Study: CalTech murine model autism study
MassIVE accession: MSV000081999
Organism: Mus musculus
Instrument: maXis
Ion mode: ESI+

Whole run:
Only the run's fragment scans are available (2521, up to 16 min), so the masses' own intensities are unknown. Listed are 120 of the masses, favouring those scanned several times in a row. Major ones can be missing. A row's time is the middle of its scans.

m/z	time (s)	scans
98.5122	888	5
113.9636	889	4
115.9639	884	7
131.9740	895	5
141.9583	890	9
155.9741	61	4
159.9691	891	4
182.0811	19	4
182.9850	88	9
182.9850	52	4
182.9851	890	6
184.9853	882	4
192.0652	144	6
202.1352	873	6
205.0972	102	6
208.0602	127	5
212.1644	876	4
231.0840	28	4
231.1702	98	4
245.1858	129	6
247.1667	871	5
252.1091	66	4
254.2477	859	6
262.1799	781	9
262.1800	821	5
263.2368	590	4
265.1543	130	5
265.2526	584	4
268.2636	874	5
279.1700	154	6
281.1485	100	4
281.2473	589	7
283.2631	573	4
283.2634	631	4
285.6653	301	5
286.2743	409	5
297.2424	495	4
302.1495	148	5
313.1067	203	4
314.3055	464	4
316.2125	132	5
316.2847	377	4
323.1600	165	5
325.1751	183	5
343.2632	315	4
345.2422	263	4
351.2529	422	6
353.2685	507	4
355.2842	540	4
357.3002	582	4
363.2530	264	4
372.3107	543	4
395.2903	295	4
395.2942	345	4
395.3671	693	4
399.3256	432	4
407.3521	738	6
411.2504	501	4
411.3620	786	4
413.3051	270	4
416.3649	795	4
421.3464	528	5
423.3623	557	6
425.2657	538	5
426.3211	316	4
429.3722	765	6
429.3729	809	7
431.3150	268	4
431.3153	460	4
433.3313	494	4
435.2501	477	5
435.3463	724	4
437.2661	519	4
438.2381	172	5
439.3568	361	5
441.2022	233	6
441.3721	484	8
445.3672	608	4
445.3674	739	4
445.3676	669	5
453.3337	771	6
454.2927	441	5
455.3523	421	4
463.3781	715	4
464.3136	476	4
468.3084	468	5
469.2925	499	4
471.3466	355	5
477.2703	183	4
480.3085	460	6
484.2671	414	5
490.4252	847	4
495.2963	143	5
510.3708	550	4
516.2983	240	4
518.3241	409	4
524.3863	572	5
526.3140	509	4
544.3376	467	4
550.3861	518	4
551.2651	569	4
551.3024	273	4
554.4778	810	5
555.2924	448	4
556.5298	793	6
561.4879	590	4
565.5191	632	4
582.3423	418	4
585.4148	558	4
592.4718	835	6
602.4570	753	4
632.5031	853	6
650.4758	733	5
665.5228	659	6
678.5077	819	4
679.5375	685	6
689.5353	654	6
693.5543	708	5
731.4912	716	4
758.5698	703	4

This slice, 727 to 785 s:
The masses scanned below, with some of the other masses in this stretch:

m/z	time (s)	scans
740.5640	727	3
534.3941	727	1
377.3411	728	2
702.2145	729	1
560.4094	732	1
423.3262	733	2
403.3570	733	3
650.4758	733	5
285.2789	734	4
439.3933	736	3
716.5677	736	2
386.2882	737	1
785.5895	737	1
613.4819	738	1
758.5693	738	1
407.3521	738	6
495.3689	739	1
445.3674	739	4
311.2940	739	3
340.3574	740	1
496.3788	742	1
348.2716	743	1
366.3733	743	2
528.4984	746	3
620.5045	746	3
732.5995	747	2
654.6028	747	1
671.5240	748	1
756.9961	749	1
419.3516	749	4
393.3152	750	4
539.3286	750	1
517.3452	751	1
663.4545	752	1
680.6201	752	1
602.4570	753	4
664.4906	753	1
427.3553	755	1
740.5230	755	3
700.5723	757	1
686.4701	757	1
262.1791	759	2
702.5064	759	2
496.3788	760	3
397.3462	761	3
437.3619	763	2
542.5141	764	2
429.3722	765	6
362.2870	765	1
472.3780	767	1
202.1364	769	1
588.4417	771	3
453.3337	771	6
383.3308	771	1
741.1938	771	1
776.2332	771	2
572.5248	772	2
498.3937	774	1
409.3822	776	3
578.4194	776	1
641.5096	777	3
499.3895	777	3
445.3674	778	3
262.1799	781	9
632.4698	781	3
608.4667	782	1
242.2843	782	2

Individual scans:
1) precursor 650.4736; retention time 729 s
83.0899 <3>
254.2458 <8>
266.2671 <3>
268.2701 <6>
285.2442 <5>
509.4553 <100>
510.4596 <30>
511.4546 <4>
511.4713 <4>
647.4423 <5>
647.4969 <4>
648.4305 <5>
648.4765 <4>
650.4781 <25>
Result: Fragments are those of a phosphatidylethanolamine. Mass fits PE 29:0, C34H68NO8P, as [M+H]+. Sum composition; the individual chains are not resolved.
Peak assignments:
- 650.4781: C34H69NO8P+ (precursor)
- 509.4553: C32H61O4+ (C2H8NO4P lost)

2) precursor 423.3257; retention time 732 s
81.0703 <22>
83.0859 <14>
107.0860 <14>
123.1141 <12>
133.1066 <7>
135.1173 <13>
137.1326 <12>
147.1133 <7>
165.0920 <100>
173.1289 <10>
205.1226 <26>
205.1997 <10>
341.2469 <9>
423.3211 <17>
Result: Tentative composition C29H43O2+.

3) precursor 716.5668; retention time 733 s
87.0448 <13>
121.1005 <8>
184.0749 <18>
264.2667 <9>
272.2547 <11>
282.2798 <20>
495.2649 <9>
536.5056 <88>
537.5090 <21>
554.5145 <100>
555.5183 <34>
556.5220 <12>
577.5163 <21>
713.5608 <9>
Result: Likely formula C40H77NO9 ([M+H]+, ion C40H78NO9+). Likely class: Sphingolipids.
Peak assignments:
- 577.5163: C37H69O4+ (C3H9NO5 lost)
- 554.5145: C34H68NO4+ (C6H10O5 lost)
- 282.2798: C18H36NO+
- 184.0749: C12H10NO+
- 121.1005: C9H13+
- 87.0448: C4H7O2+

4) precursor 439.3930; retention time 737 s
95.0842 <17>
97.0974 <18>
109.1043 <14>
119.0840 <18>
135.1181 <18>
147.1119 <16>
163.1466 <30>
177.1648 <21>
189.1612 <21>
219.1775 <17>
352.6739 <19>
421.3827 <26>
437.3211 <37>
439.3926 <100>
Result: The ion is C31H51O+.

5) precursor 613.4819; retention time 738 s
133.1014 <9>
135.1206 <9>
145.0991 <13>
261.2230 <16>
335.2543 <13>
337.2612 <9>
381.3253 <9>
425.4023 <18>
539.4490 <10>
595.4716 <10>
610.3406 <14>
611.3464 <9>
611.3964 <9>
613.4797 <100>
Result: Tentative composition C39H65O5+.

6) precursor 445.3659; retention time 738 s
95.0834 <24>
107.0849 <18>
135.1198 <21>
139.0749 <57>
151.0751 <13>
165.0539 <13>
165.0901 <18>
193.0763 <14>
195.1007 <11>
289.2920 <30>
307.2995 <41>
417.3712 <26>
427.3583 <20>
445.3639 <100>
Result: Precursor loses CO to 417.3712. By mass alone: 107.0849 C8H11+.

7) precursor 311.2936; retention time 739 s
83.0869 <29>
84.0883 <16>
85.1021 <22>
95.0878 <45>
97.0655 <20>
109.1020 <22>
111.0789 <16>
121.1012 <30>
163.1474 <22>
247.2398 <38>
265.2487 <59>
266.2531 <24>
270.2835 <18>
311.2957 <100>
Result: The ion is C20H39O2+.

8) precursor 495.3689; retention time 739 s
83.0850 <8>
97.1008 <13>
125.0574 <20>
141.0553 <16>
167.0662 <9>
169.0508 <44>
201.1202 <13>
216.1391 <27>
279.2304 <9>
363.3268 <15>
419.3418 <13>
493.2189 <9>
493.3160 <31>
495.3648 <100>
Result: Tentative composition C29H51O6+. A better scan would help confirm this.

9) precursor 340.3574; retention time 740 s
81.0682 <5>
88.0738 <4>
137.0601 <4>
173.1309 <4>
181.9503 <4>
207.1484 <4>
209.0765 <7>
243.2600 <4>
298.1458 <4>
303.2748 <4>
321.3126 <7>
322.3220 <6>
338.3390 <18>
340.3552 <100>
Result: By mass alone: 137.0601 C8H9O2+.

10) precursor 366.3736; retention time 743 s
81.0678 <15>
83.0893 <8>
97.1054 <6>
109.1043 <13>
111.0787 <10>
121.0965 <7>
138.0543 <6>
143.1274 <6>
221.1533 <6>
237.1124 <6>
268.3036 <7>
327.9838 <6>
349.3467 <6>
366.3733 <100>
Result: Tentative composition C24H48NO+. A better scan would help confirm this.

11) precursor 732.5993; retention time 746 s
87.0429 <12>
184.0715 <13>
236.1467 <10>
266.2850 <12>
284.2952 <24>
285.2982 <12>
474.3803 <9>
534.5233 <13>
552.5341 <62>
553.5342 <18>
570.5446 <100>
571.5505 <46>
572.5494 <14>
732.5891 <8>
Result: Likely formula C41H81NO9 ([M+H]+, ion C41H82NO9+). Likely class: Sphingolipids.
Peak assignments:
- 732.5891: C41H82NO9+ (precursor)
- 570.5446: C35H72NO4+ (C6H10O5 lost)
- 553.5342: C39H69O+
- 552.5341: C35H70NO3+ (C6H12O6 lost)
- 534.5233: C35H68NO2+ (C6H14O7 lost)
- 284.2952: C18H38NO+

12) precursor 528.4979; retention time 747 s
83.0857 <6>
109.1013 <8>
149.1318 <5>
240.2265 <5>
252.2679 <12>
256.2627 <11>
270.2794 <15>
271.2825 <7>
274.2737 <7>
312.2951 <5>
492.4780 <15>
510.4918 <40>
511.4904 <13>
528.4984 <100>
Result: Tentative composition C32H66NO4+. A better scan would help confirm this.

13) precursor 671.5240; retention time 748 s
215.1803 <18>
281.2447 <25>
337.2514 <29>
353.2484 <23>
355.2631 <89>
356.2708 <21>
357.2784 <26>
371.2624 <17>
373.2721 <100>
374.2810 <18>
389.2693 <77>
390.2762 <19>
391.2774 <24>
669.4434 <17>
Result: Tentative composition C42H71O6+. Likely class: Steroids and steroid derivatives.
Peak assignments:
- 390.2762: C24H38O4+•
- 389.2693: C24H37O4+
- 374.2810: C24H38O3+•
- 373.2721: C24H37O3+
- 357.2784: C24H37O2+
- 356.2708: C24H36O2+•
- 355.2631: C24H35O2+
- 353.2484: C24H33O2+
- 337.2514: C24H33O+

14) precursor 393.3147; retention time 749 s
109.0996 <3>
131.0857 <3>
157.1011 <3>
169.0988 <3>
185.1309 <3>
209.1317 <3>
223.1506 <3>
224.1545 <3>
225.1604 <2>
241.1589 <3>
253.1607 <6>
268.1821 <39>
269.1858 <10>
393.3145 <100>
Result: Likely formula C28H40O ([M+H]+, ion C28H41O+). A better scan would help confirm this.
Possible structures for C28H40O [M+H]+ (probability):
- Ergosta-4,6,8(14),22-tetraen-3-one, CC(C)C(C)C=CC(C)C1CCC2=C3C=CC4=CC(=O)CCC4(C)C3CCC21C, p=0.34
- CC(C)C(C)C=CC(C)C1CCC2C3=CC=C4C=C(O)CCC4(C)C3=CCC21C, p=0.03
- none of these, p=0.63
Peak assignments:
- 393.3145: C28H41O+ (precursor)
- 268.1821: C19H24O+•
- 241.1589: C17H21O+ (C11H20 lost)
- 209.1317: C16H17+ (C12H24O lost)
- 157.1011: C12H13+
- 131.0857: C10H11+

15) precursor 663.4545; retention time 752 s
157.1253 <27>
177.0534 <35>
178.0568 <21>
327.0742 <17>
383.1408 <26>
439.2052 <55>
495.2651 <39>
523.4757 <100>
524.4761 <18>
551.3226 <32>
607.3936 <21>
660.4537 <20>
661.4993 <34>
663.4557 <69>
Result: The ion is C42H64O4P+. A better scan would help confirm this. Some main peaks are unassigned, so the spectrum may be mixed.

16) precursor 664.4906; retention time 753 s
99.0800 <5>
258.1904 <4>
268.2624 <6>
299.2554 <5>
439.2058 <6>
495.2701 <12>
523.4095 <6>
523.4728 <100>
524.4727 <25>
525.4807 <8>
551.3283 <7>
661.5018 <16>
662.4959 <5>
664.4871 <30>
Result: [M+H]+ of PE 30:0, C35H70NO8P (rule-based lipid annotation). Sum composition; the individual chains are not resolved.
Peak assignments:
- 664.4871: C35H71NO8P+ (precursor)
- 523.4728: C33H63O4+ (C2H8NO4P lost)
- 523.4095: C28H60O6P+ (C7H11NO2 lost)
- 268.2624: C17H34NO+
- 99.0800: C6H11O+

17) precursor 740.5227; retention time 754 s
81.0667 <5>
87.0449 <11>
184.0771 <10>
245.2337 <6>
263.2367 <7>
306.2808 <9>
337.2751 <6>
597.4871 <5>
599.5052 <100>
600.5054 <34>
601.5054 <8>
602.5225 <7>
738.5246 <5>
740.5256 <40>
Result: Tentative composition C41H75NO8P+. Likely class: Glycerophospholipids. A better scan would help confirm this.
Peak assignments:
- 740.5256: C41H75NO8P+ (precursor)
- 597.4871: C39H65O4+
- 263.2367: C18H31O+

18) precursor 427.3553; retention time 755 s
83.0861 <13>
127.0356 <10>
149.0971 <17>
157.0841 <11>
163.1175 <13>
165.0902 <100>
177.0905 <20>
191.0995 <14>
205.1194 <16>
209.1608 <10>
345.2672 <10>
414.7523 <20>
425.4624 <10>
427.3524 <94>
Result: Candidate ion formulas, none certain: C29H47O2+, score 0.09.

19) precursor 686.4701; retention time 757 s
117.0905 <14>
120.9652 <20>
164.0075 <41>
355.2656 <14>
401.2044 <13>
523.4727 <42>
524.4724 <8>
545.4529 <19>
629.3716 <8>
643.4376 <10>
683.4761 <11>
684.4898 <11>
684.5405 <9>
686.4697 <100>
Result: Comes out with scan 16, and together they fit one molecule, C35H70NO8P, as [M+H]+ there and [M+Na]+ here. Probably PE 30:0, C35H70NO8P, as [M+Na]+. This ion alone may not settle the call.
Peak assignments:
- 686.4697: C35H70NNaO8P+ (precursor)
- 545.4529: C33H62NaO4+ (C2H8NO4P lost)
- 523.4727: C33H63O4+ (C2H7NNaO4P lost)
- 401.2044: C18H35NaO6P+
- 164.0075: C2H8NNaO4P+
- 117.0905: C6H13O2+

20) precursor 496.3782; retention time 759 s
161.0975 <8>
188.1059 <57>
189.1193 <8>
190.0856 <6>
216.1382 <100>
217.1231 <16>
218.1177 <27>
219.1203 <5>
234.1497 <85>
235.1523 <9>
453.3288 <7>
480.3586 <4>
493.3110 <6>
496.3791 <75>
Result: Tentative composition C32H50NO3+. A better scan would help confirm this.
Peak assignments:
- 496.3791: C32H50NO3+ (precursor)
- 218.1177: C13H16NO2+
- 216.1382: C14H18NO+
- 190.0856: C11H12NO2+
- 188.1059: C12H14NO+

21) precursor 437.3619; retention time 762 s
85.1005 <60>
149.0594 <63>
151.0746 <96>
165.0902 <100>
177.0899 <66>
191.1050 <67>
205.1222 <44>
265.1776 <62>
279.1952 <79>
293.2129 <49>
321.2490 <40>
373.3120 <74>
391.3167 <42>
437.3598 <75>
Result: Tentative composition C27H49O4+.

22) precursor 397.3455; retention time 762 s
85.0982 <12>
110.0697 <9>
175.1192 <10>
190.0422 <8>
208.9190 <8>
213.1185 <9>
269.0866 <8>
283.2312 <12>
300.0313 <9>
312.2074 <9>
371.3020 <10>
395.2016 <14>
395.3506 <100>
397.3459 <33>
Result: Tentative composition C28H45O+. A better scan would help confirm this. Some main peaks are unassigned, so the spectrum may be mixed.

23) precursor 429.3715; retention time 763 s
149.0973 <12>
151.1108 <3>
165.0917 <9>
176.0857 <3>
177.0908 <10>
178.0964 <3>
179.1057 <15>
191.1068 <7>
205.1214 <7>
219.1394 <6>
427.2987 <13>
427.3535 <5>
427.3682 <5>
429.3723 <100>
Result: Tentative composition C29H49O2+.

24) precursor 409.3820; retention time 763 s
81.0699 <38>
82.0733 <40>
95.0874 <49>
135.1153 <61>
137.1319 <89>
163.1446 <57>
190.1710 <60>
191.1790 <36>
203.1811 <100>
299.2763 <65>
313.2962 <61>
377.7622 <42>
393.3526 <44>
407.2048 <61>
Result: By mass alone: 137.1319 C10H17+, 81.0699 C6H9+.

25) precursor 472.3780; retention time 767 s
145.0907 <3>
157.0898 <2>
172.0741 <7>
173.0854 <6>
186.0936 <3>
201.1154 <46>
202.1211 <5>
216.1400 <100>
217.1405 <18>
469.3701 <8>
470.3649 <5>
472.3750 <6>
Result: Tentative composition C30H50NO3+. This ion alone may not settle the call.

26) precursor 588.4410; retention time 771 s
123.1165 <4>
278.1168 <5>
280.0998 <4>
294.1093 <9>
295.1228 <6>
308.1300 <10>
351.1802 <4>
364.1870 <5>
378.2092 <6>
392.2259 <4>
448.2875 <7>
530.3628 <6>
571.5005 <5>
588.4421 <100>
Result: By mass alone: 123.1165 C9H15+.

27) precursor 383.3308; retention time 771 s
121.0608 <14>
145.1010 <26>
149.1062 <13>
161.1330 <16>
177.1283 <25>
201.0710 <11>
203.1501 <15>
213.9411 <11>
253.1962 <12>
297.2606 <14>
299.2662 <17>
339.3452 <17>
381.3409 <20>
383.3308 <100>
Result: Tentative composition C27H43O+.

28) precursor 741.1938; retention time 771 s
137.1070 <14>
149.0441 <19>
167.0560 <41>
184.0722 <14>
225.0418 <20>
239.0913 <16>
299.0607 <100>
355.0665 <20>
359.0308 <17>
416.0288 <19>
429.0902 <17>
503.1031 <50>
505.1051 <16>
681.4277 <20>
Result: By mass alone: 167.0560 C6H7N4O2+, 137.1070 C8H13N2+.

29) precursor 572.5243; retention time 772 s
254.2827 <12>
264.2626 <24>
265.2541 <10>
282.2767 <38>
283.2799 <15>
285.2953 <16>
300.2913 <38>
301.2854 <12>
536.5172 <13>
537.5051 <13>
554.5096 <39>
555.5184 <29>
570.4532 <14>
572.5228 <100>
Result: Tentative composition C34H70NO5+.

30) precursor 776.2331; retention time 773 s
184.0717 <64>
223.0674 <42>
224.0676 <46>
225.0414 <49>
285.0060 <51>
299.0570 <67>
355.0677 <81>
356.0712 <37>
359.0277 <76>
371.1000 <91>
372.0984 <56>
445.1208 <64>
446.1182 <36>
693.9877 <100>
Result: Reads as siloxane background ion. A better scan would help confirm this.

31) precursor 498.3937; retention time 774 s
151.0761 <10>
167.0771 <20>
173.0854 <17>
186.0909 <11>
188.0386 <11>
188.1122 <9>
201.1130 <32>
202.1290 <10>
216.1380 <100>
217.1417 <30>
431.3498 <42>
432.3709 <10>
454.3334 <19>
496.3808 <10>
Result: Tentative composition C32H52NO3+.
Peak assignments:
- 431.3498: C28H47O3+ (C4H5N lost)
- 216.1380: C14H18NO+
- 186.0909: C12H12NO+
- 151.0761: C9H11O2+

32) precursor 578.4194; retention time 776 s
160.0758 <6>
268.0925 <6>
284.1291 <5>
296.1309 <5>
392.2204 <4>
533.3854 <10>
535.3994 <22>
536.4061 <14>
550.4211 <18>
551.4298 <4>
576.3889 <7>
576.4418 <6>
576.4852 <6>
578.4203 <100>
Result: No annotation.

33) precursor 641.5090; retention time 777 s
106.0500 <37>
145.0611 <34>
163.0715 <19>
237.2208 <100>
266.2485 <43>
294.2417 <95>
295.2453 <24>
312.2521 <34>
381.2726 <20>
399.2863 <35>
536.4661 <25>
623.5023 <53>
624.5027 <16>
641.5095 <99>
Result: Likely formula C36H68N2O7 ([M+H]+, ion C36H69N2O7+). Likely class: Carboxylic acids and derivatives.
Possible structures for C36H68N2O7 [M+H]+ (probability):
- Topostin D (D640), CCCCCCCCCCCCCC(CC(=O)NCC(=O)NC(CO)C(=O)O)OC(=O)CCCCCCCCCCCC(C)C, p=0.14
- CC(C)CCCCCCCCCCCC(=O)OC(CCCCCCCCCCC(C)C)CC(=O)NCC(=O)NC(CO)C(=O)O, p=0.14
- NAGlySer 15:0/16:0, CCCCCCCCCCCCCCC(=O)OC(CCCCCCCC)CCCCCCC(=O)NCC(=O)NC(CO)C(=O)O, p=0.04
- none of these, p=0.68
Peak assignments:
- 641.5095: C36H69N2O7+ (precursor)
- 536.4661: C33H62NO4+ (C3H7NO3 lost)
- 399.2863: C21H39N2O5+
- 381.2726: C21H37N2O4+
- 312.2521: C18H34NO3+
- 294.2417: C18H32NO2+
- 237.2208: C16H29O+
- 163.0715: C5H11N2O4+
- 145.0611: C5H9N2O3+
- 106.0500: C3H8NO3+

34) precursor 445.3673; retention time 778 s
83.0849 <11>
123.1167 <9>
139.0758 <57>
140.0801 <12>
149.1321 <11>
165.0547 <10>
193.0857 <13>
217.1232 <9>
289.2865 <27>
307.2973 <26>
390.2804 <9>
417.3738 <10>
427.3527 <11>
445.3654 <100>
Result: Likely formula C29H48O3 ([M+H]+, ion C29H49O3+).
Peak assignments:
- 445.3654: C29H49O3+ (precursor)
- 193.0857: C11H13O3+
- 165.0547: C9H9O3+
- 149.1321: C11H17+
- 139.0758: C8H11O2+
- 123.1167: C9H15+
- 83.0849: C6H11+

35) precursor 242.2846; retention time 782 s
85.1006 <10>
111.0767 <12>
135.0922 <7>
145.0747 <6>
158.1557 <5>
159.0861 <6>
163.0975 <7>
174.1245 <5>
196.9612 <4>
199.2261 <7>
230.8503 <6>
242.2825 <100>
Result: Tentative composition C16H36N+.

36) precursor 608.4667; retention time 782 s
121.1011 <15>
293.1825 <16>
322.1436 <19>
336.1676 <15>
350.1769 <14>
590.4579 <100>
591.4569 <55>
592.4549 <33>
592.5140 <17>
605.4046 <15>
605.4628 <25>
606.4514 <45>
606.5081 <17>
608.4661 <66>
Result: Tentative composition C39H62NO4+.

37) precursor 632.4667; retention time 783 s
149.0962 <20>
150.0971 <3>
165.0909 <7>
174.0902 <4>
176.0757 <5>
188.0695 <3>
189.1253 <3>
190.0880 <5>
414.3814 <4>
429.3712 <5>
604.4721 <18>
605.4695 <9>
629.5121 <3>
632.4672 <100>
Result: Precursor loses CO to 604.4721. By mass alone: 149.0962 C10H13O+.

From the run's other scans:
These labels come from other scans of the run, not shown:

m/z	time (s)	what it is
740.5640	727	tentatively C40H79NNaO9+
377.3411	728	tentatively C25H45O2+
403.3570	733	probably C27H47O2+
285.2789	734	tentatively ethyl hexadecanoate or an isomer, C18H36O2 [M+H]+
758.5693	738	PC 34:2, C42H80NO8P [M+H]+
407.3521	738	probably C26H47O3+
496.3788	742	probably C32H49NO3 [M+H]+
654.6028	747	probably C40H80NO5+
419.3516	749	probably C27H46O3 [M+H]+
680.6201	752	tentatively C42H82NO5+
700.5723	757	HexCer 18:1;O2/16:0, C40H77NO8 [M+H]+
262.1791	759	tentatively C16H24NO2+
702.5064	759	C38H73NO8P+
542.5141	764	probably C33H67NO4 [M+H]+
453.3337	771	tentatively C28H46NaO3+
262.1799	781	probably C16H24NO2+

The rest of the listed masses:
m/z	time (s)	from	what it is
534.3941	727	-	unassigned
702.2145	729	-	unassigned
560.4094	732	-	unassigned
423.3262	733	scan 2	tentatively C29H43O2+
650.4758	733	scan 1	PE 29:0, C34H68NO8P [M+H]+
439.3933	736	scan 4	probably C31H51O+
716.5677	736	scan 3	probably C40H77NO9 [M+H]+
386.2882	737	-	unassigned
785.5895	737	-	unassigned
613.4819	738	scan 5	tentatively C39H65O5+
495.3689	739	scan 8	tentatively C29H51O6+
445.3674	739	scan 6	unassigned
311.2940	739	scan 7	probably C20H39O2+
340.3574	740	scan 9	unassigned
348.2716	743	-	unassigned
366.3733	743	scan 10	tentatively C24H48NO+
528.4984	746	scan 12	tentatively C32H66NO4+
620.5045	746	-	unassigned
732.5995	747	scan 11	probably C41H81NO9 [M+H]+
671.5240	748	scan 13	tentatively C42H71O6+
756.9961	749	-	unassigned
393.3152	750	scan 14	probably C28H40O [M+H]+
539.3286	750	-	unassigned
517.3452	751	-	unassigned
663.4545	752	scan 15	probably C42H64O4P+ (the spectrum may be mixed)
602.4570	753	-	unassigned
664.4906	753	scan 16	PE 30:0, C35H70NO8P [M+H]+
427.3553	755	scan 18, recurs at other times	unassigned (perhaps background, or a peak's tail)
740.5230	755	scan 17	tentatively C41H75NO8P+
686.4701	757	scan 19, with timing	probably [M+Na]+ of the molecule that gives 664.4906 (PE 30:0)
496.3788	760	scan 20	tentatively C32H50NO3+
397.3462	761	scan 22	tentatively C28H45O+ (the spectrum may be mixed)
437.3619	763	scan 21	tentatively C27H49O4+
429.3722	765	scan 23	tentatively C29H49O2+
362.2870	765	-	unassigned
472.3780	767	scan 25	tentatively C30H50NO3+
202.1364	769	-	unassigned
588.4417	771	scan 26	unassigned
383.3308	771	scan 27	tentatively C27H43O+
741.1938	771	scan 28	unassigned
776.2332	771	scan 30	probably a siloxane background ion
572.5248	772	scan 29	tentatively C34H70NO5+
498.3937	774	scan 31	tentatively C32H52NO3+
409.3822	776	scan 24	unassigned
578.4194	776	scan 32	unassigned
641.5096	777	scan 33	probably C36H68N2O7 [M+H]+
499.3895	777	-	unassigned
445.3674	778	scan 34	probably C29H48O3 [M+H]+
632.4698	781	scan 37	unassigned
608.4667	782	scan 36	tentatively C39H62NO4+
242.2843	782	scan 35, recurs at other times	tentatively C16H36N+ (perhaps background, or a peak's tail)

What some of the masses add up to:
- At 753 s, 2 masses probably come from one molecule, PE 30:0 (C35H70NO8P): 664.4906 [M+H]+ and 686.4701 [M+Na]+.